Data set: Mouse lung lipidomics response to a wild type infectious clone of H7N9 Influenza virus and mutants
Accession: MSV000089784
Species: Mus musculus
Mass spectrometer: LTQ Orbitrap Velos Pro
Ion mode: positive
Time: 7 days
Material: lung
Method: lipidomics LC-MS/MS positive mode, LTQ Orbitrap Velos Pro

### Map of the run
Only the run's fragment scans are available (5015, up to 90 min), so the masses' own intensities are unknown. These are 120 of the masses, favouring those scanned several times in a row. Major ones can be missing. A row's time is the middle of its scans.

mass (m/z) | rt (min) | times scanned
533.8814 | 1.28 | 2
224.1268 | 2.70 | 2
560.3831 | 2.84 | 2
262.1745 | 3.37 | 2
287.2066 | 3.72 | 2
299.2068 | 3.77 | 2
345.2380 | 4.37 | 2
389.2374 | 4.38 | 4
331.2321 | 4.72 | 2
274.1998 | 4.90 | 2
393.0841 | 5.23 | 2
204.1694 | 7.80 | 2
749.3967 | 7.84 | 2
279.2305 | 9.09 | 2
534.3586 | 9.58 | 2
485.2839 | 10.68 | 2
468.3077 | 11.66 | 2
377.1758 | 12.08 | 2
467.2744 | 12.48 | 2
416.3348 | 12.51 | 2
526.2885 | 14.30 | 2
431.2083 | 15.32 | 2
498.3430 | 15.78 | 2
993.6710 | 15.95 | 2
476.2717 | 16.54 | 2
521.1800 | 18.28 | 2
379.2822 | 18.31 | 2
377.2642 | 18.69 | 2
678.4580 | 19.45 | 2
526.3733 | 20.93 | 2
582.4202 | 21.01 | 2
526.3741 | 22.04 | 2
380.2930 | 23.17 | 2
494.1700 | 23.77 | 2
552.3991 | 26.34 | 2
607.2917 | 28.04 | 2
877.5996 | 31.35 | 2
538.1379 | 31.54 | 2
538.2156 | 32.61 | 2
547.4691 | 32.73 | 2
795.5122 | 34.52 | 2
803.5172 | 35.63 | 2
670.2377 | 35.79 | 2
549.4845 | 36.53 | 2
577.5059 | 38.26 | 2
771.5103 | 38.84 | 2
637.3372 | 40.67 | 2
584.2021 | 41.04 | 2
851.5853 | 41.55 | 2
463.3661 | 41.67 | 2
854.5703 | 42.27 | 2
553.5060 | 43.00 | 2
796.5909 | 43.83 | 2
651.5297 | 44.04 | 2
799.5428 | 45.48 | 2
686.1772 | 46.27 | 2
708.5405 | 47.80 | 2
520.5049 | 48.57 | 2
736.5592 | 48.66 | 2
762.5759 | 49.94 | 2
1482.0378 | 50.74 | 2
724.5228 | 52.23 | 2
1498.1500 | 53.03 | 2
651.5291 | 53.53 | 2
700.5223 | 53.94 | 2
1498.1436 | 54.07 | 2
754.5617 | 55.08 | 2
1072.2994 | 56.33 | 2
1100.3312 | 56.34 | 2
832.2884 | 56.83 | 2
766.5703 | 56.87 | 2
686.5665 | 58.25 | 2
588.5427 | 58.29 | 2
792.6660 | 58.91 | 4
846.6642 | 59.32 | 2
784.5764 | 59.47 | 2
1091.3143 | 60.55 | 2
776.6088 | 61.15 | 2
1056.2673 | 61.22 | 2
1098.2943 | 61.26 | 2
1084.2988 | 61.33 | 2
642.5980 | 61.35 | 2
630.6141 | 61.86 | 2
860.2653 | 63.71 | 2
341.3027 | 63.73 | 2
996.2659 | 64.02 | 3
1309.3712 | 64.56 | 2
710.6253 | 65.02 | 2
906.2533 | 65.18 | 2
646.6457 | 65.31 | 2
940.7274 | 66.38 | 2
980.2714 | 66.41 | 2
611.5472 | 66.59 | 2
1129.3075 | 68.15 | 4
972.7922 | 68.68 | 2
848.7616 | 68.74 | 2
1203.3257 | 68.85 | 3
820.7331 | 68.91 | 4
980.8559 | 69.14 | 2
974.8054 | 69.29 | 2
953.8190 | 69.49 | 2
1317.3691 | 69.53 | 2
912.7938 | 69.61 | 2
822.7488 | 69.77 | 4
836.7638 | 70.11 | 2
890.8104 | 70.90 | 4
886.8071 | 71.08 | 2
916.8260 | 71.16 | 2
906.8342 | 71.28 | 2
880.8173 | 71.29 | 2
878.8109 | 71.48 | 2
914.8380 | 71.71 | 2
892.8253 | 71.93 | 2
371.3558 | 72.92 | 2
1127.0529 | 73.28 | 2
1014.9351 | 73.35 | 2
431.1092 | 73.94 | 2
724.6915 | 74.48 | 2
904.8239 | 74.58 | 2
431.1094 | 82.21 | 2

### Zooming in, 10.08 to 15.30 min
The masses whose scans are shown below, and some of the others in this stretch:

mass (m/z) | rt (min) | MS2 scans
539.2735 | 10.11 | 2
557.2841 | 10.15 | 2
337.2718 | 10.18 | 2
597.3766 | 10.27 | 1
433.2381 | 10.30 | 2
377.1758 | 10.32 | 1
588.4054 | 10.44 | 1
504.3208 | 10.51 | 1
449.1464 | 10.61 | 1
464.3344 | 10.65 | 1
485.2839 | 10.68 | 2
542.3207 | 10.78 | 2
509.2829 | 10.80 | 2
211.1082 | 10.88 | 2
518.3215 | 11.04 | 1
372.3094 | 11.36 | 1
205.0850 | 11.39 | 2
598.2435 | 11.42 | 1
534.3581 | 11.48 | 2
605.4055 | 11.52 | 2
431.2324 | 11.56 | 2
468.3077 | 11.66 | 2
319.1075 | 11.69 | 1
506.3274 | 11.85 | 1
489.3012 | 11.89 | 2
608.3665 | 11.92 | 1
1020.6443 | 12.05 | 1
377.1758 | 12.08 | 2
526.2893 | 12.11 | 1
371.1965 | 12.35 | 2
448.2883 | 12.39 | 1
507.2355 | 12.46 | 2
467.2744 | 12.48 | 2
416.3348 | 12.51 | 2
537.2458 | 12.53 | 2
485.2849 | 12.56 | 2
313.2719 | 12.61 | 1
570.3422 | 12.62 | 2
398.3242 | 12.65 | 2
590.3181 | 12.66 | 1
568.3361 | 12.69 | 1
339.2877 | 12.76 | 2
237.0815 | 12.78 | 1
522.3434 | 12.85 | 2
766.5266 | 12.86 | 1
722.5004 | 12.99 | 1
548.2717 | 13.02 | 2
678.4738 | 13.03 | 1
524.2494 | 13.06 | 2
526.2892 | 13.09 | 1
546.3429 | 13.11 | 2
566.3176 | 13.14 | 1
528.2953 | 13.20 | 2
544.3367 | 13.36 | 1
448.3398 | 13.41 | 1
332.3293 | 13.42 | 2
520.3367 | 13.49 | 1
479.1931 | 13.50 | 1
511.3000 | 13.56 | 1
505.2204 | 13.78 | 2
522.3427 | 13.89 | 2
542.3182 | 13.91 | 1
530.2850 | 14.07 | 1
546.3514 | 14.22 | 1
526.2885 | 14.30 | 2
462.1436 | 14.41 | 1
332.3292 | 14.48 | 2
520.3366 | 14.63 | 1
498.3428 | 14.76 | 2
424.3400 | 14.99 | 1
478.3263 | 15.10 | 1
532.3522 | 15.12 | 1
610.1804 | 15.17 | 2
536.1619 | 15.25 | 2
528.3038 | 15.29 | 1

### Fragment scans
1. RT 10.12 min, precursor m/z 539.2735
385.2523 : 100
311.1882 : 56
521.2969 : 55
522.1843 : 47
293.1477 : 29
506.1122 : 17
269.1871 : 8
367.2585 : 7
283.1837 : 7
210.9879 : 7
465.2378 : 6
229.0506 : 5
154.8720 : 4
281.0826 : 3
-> Tentative composition C28H44O8P+. Another ion of the same compound would help confirm this.

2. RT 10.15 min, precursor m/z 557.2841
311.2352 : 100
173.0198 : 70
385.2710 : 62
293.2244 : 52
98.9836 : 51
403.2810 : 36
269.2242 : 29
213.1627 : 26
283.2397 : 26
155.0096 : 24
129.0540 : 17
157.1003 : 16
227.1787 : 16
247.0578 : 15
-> Likely the lipid LPG 22:6 (C28H45O9P, [M+H]+). Estimated probability 0.83.
Peak assignments: 98.9836 = H4O4P+ | 129.0540 = C6H9O3+ | 155.0096 = C3H8O5P+ | 157.1003 = C12H13+ | 173.0198 = C3H10O6P+ | 213.1627 = C16H21+ | 227.1787 = C17H23+ | 247.0578 = C13H11O5+ | 269.2242 = C20H29+ | 283.2397 = C21H31+ | 293.2244 = C22H29+ | 311.2352 = C22H31O+ | 403.2810 = C25H39O4+

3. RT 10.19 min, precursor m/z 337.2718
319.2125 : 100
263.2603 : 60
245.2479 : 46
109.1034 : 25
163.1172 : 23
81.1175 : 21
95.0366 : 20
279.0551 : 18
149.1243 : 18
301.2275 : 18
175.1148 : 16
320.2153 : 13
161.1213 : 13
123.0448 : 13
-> Composition C21H37O3+; not identified further. A better scan would help confirm this. Some main peaks are unassigned, so the spectrum may be mixed.

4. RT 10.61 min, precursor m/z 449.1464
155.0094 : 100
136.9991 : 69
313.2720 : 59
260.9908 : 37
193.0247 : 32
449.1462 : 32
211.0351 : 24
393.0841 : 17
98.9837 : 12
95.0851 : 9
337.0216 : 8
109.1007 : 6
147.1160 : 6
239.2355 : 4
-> Neutral losses: C4H8 to 393.0841. Low-mass fragments fit 147.1160 C11H15+, 109.1007 C8H13+, 95.0851 C7H11+. No formula scored well. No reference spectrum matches.

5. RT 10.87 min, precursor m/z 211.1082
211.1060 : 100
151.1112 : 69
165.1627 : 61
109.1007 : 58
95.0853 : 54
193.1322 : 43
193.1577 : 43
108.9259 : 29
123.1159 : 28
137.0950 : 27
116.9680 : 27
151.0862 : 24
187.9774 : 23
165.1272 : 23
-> Low-mass fragments fit 151.0862 C8H11N2O+, 123.1159 C9H15+, 109.1007 C8H13+, 95.0853 C7H11+. No formula scored well. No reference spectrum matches.

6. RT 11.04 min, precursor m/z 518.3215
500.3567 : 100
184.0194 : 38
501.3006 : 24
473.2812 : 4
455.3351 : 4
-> Tentative composition C26H49NO7P+. A better scan would help confirm this. Some main peaks are unassigned, so the spectrum may be mixed.

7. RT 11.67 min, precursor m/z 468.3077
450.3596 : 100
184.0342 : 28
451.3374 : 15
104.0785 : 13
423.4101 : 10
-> Composition C22H47NO7P+; not identified further. A better scan would help confirm this. Some main peaks are unassigned, so the spectrum may be mixed.

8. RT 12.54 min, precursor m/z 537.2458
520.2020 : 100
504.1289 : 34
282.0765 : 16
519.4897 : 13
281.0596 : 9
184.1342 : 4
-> Likely siloxane background ion. A better scan would help confirm this. Estimated probability 0.93.

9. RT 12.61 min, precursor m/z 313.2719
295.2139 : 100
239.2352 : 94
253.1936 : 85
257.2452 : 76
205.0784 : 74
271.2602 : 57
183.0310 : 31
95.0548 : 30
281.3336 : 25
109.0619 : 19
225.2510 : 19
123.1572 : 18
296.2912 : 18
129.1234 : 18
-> Tentative composition C19H37O3+. Some main peaks are unassigned, so the spectrum may be mixed.

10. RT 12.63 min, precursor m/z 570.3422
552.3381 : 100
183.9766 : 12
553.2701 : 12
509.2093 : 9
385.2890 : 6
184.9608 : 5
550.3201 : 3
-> Tentative composition C30H51NO7P+. What was isolated is the M+2 isotope of that ion.

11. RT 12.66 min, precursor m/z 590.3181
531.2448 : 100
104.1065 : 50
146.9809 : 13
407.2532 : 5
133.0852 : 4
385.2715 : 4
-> Likely the lipid LPC 22:6 (C30H50NO7P, [M+Na]+). Estimated probability 0.78.
Peak assignments: 104.1065 = C5H14NO+ | 146.9809 = C2H5NaO4P+ | 385.2715 = C25H37O3+ | 531.2448 = C27H41NaO7P+

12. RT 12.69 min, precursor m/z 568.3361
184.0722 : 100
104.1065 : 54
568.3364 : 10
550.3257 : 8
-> Appears at about the same time as scan 11, and together they fit one molecule, C30H50NO7P, as [M+Na]+ there and [M+H]+ here. Lipid: LPC 22:6 (C30H50NO7P, [M+H]+).
Peak assignments: 104.1065 = C5H14NO+ | 184.0722 = C5H15NO4P+ | 550.3257 = C30H49NO6P+ | 568.3364 = C30H51NO7P+ precursor

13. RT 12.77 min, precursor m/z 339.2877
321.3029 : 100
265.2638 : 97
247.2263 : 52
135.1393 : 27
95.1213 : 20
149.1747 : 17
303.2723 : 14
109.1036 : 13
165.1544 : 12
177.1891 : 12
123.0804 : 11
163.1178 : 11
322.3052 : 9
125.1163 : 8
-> Composition C21H39O3+; not identified further. A better scan would help confirm this. Some main peaks are unassigned, so the spectrum may be mixed.

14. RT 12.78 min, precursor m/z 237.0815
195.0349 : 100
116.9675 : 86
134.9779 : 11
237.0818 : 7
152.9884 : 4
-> Likely inorganic or metal-containing ion. Estimated probability 0.93.

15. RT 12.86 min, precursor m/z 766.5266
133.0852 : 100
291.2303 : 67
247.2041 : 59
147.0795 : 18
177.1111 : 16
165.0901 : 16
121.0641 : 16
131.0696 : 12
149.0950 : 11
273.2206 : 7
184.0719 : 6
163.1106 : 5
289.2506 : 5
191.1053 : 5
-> [M+NH4]+ of C39H72O13; a weak lead is CCCCCCCCCc1ccc(OCCOCCOCCOCCOCCOCCOCCOCCOCCOCCOCCOCCO)cc1 or something close to it. Estimated probability 0.53. Class: Phenol ethers.
Peak assignments: 121.0641 = C8H9O+ | 131.0696 = C6H11O3+ | 133.0852 = C6H13O3+ | 147.0795 = C10H11O+ | 149.0950 = C10H13O+ | 163.1106 = C11H15O+ | 165.0901 = C10H13O2+ | 177.1111 = C8H17O4+ | 191.1053 = C12H15O2+ | 247.2041 = C17H27O+ | 273.2206 = C19H29O+ | 289.2506 = C20H33O+ | 291.2303 = C19H31O2+
Ranked candidates for C39H72O13 [M+NH4]+: CCCCCCCCCc1ccc(OCCOCCOCCOCCOCCOCCOCCOCCOCCOCCOCCOCCO)cc1: 23% | CCC(C)CCC(CC)c1ccc(OCCOCCOCCOCCOCCOCCOCCOCCOCCOCCOCCOCCO)cc1: 4% | CCCCCCC(C)(C)c1ccc(OCCOCCOCCOCCOCCOCCOCCOCCOCCOCCOCCOCCO)cc1: 3% | something else: 70%

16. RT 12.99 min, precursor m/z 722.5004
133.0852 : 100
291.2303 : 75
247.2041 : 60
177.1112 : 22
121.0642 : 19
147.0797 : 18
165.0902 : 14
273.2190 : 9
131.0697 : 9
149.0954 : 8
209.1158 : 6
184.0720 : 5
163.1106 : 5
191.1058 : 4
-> [M+NH4]+ of C37H68O12; a weak lead is CCCCCCCCCc1ccc(OCCOCCOCCOCCOCCOCCOCCOCCOCCOCCOCCO)cc1 or something close to it. Estimated probability 0.53. Class: Phenol ethers.
Peak assignments: 121.0642 = C8H9O+ | 131.0697 = C6H11O3+ | 133.0852 = C6H13O3+ | 147.0797 = C10H11O+ | 149.0954 = C10H13O+ | 163.1106 = C11H15O+ | 165.0902 = C10H13O2+ | 177.1112 = C8H17O4+ | 191.1058 = C12H15O2+ | 209.1158 = C12H17O3+ | 247.2041 = C17H27O+ | 273.2190 = C19H29O+ | 291.2303 = C19H31O2+
Ranked candidates for C37H68O12 [M+NH4]+: CCCCCCCCCc1ccc(OCCOCCOCCOCCOCCOCCOCCOCCOCCOCCOCCO)cc1: 22% | CCCCCCC(C)(C)c1ccc(OCCOCCOCCOCCOCCOCCOCCOCCOCCOCCOCCO)cc1: 5% | CCC(C)CCC(CC)c1ccc(OCCOCCOCCOCCOCCOCCOCCOCCOCCOCCOCCO)cc1: 5% | CCCCCC(C)(CC)c1ccc(OCCOCCOCCOCCOCCOCCOCCOCCOCCOCCOCCO)cc1: 4% | something else: 64%

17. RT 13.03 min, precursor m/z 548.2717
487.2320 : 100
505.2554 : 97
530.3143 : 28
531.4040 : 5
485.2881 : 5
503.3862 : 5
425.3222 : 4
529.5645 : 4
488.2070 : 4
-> Composition C27H44NNaO7P+; not identified further. A better scan would help confirm this. Some main peaks are unassigned, so the spectrum may be mixed.

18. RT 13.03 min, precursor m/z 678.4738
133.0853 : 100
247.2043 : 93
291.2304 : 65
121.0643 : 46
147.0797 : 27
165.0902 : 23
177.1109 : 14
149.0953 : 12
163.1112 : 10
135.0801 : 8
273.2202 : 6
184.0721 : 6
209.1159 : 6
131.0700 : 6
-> [M+NH4]+ of C35H64O11; a weak lead is CCCCCCCCCc1ccc(OCCOCCOCCOCCOCCOCCOCCOCCOCCOCCO)cc1 or something close to it. Estimated probability 0.52. Class: Phenol ethers.
Peak assignments: 121.0643 = C8H9O+ | 131.0700 = C6H11O3+ | 133.0853 = C6H13O3+ | 135.0801 = C9H11O+ | 147.0797 = C10H11O+ | 149.0953 = C10H13O+ | 163.1112 = C11H15O+ | 165.0902 = C10H13O2+ | 177.1109 = C8H17O4+ | 209.1159 = C12H17O3+ | 247.2043 = C17H27O+ | 273.2202 = C19H29O+ | 291.2304 = C19H31O2+
Ranked candidates for C35H64O11 [M+NH4]+: CCCCCCCCCc1ccc(OCCOCCOCCOCCOCCOCCOCCOCCOCCOCCO)cc1: 18% | CC(C)CC(C)CC(C)c1ccc(OCCOCCOCCOCCOCCOCCOCCOCCOCCOCCO)cc1: 6% | CCC(C)CCC(CC)c1ccc(OCCOCCOCCOCCOCCOCCOCCOCCOCCOCCO)cc1: 6% | CCCCCCC(C)(C)c1ccc(OCCOCCOCCOCCOCCOCCOCCOCCOCCOCCO)cc1: 4% | CC(C)CCCCCCc1ccc(OCCOCCOCCOCCOCCOCCOCCOCCOCCOCCO)cc1: 3% | something else: 63%

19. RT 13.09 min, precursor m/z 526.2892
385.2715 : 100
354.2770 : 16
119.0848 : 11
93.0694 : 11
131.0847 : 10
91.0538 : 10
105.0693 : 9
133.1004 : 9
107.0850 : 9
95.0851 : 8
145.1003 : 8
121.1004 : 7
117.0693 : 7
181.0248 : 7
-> Level 3: LPE 22:6 | C27H44NO7P | [M+H]+. Double-bond position and branching are not determined.
Peak assignments: 91.0538 = C7H7+ | 93.0694 = C7H9+ | 95.0851 = C7H11+ | 105.0693 = C8H9+ | 107.0850 = C8H11+ | 117.0693 = C9H9+ | 119.0848 = C9H11+ | 121.1004 = C9H13+ | 131.0847 = C10H11+ | 133.1004 = C10H13+ | 145.1003 = C11H13+ | 181.0248 = C5H10O5P+ | 354.2770 = C24H36NO+ | 385.2715 = C25H37O3+

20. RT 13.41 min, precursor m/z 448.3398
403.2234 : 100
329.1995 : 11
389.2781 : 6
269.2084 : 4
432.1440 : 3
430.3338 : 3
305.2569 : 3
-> Tentative composition C27H46NO4+. Some main peaks are unassigned, so the spectrum may be mixed.

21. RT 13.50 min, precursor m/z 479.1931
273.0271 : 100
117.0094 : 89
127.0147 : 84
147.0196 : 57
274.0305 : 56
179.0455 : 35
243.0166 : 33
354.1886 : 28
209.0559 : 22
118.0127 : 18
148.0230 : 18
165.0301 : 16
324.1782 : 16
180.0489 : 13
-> Ion C21H37O8P2+, likely [M+H]+ of C21H36O8P2; structure open. A better scan would help confirm this. Estimated probability 0.73.
Peak assignments: 127.0147 = C2H8O4P+ | 147.0196 = C5H8O3P+ | 165.0301 = C5H10O4P+ | 179.0455 = C6H12O4P+ | 209.0559 = C7H14O5P+ | 243.0166 = C6H13O6P2+ | 273.0271 = C7H15O7P2+
Ranked candidates for C21H36O8P2 [M+H]+: COP(=O)(OC)OCC1(CO)COP(Oc2ccc(C(C)(C)C)cc2C(C)(C)C)OC1 (in silico): 10% | something else: 90%

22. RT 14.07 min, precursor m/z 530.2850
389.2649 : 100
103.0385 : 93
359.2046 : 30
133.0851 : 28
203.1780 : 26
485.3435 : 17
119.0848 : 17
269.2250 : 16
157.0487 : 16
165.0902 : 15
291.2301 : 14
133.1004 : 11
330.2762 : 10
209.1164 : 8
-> Composition C26H45NO8P+; not identified further. Estimated probability 0.98. Class: Glycerophospholipids.
Peak assignments: 103.0385 = C4H7O3+ | 119.0848 = C9H11+ | 133.0851 = C6H13O3+ | 133.1004 = C10H13+ | 157.0487 = C7H9O4+ | 165.0902 = C10H13O2+ | 203.1780 = C15H23+ | 209.1164 = C12H17O3+ | 269.2250 = C20H29+ | 291.2301 = C19H31O2+ | 330.2762 = C22H36NO+

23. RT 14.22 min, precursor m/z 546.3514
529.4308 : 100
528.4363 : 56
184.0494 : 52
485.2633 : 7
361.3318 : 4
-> Tentative composition C28H53NO7P+. A better scan would help confirm this. Some main peaks are unassigned, so the spectrum may be mixed.

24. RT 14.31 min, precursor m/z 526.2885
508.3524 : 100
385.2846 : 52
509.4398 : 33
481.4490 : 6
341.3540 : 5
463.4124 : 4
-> Tentative composition C27H45NO7P+. A better scan would help confirm this. Some main peaks are unassigned, so the spectrum may be mixed.

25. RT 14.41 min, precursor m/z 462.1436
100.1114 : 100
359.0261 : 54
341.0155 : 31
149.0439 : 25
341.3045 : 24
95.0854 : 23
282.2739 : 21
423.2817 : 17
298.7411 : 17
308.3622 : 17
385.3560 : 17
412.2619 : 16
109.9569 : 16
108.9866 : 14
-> Low-mass fragments fit 149.0439 C5H9O5+, 100.1114 C6H14N+, 95.0854 C7H11+. No formula scored well. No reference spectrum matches.

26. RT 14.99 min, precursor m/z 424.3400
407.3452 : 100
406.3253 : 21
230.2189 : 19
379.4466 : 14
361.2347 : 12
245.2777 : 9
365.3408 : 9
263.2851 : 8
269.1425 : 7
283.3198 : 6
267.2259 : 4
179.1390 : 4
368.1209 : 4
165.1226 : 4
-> Tentative composition C25H46NO4+. Some main peaks are unassigned, so the spectrum may be mixed.

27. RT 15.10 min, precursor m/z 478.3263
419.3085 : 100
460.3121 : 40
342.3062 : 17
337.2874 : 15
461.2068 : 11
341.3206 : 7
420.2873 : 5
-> Composition C24H49NO6P+; not identified further. A better scan would help confirm this.

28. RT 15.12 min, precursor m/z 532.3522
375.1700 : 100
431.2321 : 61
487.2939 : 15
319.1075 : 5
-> Neutral losses: C2H7N to 487.2939. Formula candidates: C31H51NO4P+, score 0.87. If right, neutral C31H50NO4P, [M+H]+. Under C31H51NO4P+: fragment formulas: 487.2939 C29H44O4P+, 431.2321 C25H36O4P+, 375.1700 C21H28O4P+, 319.1075 C17H20O4P+. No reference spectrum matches.

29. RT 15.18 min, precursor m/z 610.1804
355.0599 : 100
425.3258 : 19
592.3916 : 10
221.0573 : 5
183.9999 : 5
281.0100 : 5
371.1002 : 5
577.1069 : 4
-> Likely siloxane background ion. A better scan would help confirm this. Estimated probability 0.93.

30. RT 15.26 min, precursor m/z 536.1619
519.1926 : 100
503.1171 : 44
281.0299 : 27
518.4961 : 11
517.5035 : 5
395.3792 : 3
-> Likely siloxane background ion. A better scan would help confirm this. Estimated probability 0.93.

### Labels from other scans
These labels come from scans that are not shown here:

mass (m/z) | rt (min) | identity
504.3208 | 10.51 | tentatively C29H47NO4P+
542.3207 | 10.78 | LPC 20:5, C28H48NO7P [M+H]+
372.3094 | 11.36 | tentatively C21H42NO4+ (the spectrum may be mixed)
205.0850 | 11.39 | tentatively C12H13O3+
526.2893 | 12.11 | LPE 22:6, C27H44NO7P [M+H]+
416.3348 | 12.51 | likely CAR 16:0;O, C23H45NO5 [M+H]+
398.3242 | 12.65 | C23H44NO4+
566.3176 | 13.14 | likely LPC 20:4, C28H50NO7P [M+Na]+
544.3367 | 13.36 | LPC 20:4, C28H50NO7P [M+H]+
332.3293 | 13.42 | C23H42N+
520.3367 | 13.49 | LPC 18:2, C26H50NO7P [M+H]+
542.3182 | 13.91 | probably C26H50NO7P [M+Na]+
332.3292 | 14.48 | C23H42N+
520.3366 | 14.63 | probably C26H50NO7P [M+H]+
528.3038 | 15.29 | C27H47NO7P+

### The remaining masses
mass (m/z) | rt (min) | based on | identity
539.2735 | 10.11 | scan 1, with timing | probably [M+H-H2O]+ of the molecule that gives 557.2841 (likely LPG 22:6)
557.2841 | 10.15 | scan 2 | likely LPG 22:6, C28H45O9P [M+H]+
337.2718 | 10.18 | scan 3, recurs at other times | probably C21H37O3+ (the spectrum may be mixed) (perhaps background, or a peak's tail)
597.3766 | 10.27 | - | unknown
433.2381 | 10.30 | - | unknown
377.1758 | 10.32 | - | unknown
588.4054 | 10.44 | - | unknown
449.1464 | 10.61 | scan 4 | unknown
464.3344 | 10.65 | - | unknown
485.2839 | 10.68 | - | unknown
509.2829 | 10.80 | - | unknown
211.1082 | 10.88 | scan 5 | unknown
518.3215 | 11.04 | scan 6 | tentatively C26H49NO7P+ (the spectrum may be mixed)
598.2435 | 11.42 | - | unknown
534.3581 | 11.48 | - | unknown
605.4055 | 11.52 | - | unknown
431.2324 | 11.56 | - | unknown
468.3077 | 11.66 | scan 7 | probably C22H47NO7P+ (the spectrum may be mixed)
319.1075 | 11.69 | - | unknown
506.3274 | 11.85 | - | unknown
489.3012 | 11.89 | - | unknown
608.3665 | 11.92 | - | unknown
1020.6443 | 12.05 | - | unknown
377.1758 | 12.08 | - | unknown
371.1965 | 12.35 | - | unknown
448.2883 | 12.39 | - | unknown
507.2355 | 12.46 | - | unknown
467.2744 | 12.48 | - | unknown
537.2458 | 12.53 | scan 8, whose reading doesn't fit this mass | unknown
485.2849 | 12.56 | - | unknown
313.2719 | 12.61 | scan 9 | tentatively C19H37O3+ (the spectrum may be mixed)
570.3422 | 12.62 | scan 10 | perhaps an isotope peak of C30H51NO7P+
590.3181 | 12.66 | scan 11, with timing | probably [M+Na]+ of the molecule that gives 568.3361 (LPC 22:6)
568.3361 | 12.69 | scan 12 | LPC 22:6, C30H50NO7P [M+H]+
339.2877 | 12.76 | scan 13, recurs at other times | probably C21H39O3+ (the spectrum may be mixed) (perhaps background, or a peak's tail)
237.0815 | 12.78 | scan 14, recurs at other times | probably an inorganic or metal-containing ion (perhaps background, or a peak's tail)
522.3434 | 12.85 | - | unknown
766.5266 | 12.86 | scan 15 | tentatively CCCCCCCCCc1ccc(OCCOCCOCCOCCOCCOCCOCCOCCOCCOCCOCCOCCO)cc1 or an isomer, C39H72O13 [M+NH4]+, usually a lab contaminant
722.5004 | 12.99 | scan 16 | tentatively CCCCCCCCCc1ccc(OCCOCCOCCOCCOCCOCCOCCOCCOCCOCCOCCO)cc1 or an isomer, C37H68O12 [M+NH4]+, usually a lab contaminant
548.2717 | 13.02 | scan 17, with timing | probably [M+Na]+ of the molecule that gives 526.2892 (LPE 22:6)
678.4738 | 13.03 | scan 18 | tentatively CCCCCCCCCc1ccc(OCCOCCOCCOCCOCCOCCOCCOCCOCCOCCO)cc1 or an isomer, C35H64O11 [M+NH4]+, usually a lab contaminant
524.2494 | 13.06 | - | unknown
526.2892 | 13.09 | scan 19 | LPE 22:6, C27H44NO7P [M+H]+
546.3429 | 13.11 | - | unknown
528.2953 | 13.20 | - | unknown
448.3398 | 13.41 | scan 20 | tentatively C27H46NO4+ (the spectrum may be mixed)
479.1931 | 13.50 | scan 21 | probably C21H36O8P2 [M+H]+
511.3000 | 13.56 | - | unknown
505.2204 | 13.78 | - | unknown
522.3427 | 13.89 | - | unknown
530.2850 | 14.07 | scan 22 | C26H45NO8P+
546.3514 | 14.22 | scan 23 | tentatively C28H53NO7P+ (the spectrum may be mixed)
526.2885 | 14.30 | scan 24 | tentatively C27H45NO7P+ (the spectrum may be mixed)
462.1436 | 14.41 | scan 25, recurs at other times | unknown (perhaps background, or a peak's tail)
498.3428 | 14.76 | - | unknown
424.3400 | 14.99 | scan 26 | tentatively C25H46NO4+ (the spectrum may be mixed)
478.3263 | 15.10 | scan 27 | probably C24H49NO6P+
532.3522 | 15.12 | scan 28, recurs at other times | unknown (perhaps background, or a peak's tail)
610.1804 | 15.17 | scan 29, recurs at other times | probably a siloxane background ion (perhaps background, or a peak's tail)
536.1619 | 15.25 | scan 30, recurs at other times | probably a siloxane background ion (perhaps background, or a peak's tail)

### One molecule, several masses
- At 10.15 min, 2 masses probably come from one molecule, likely LPG 22:6 (C28H45O9P): 557.2841 [M+H]+ and 539.2735 [M+H-H2O]+.
- At 12.69 min, 2 masses probably come from one molecule, LPC 22:6 (C30H50NO7P): 568.3361 [M+H]+ and 590.3181 [M+Na]+.
- At 13.09 min, 2 masses probably come from one molecule, LPE 22:6 (C27H44NO7P): 526.2892 [M+H]+ and 548.2717 [M+Na]+.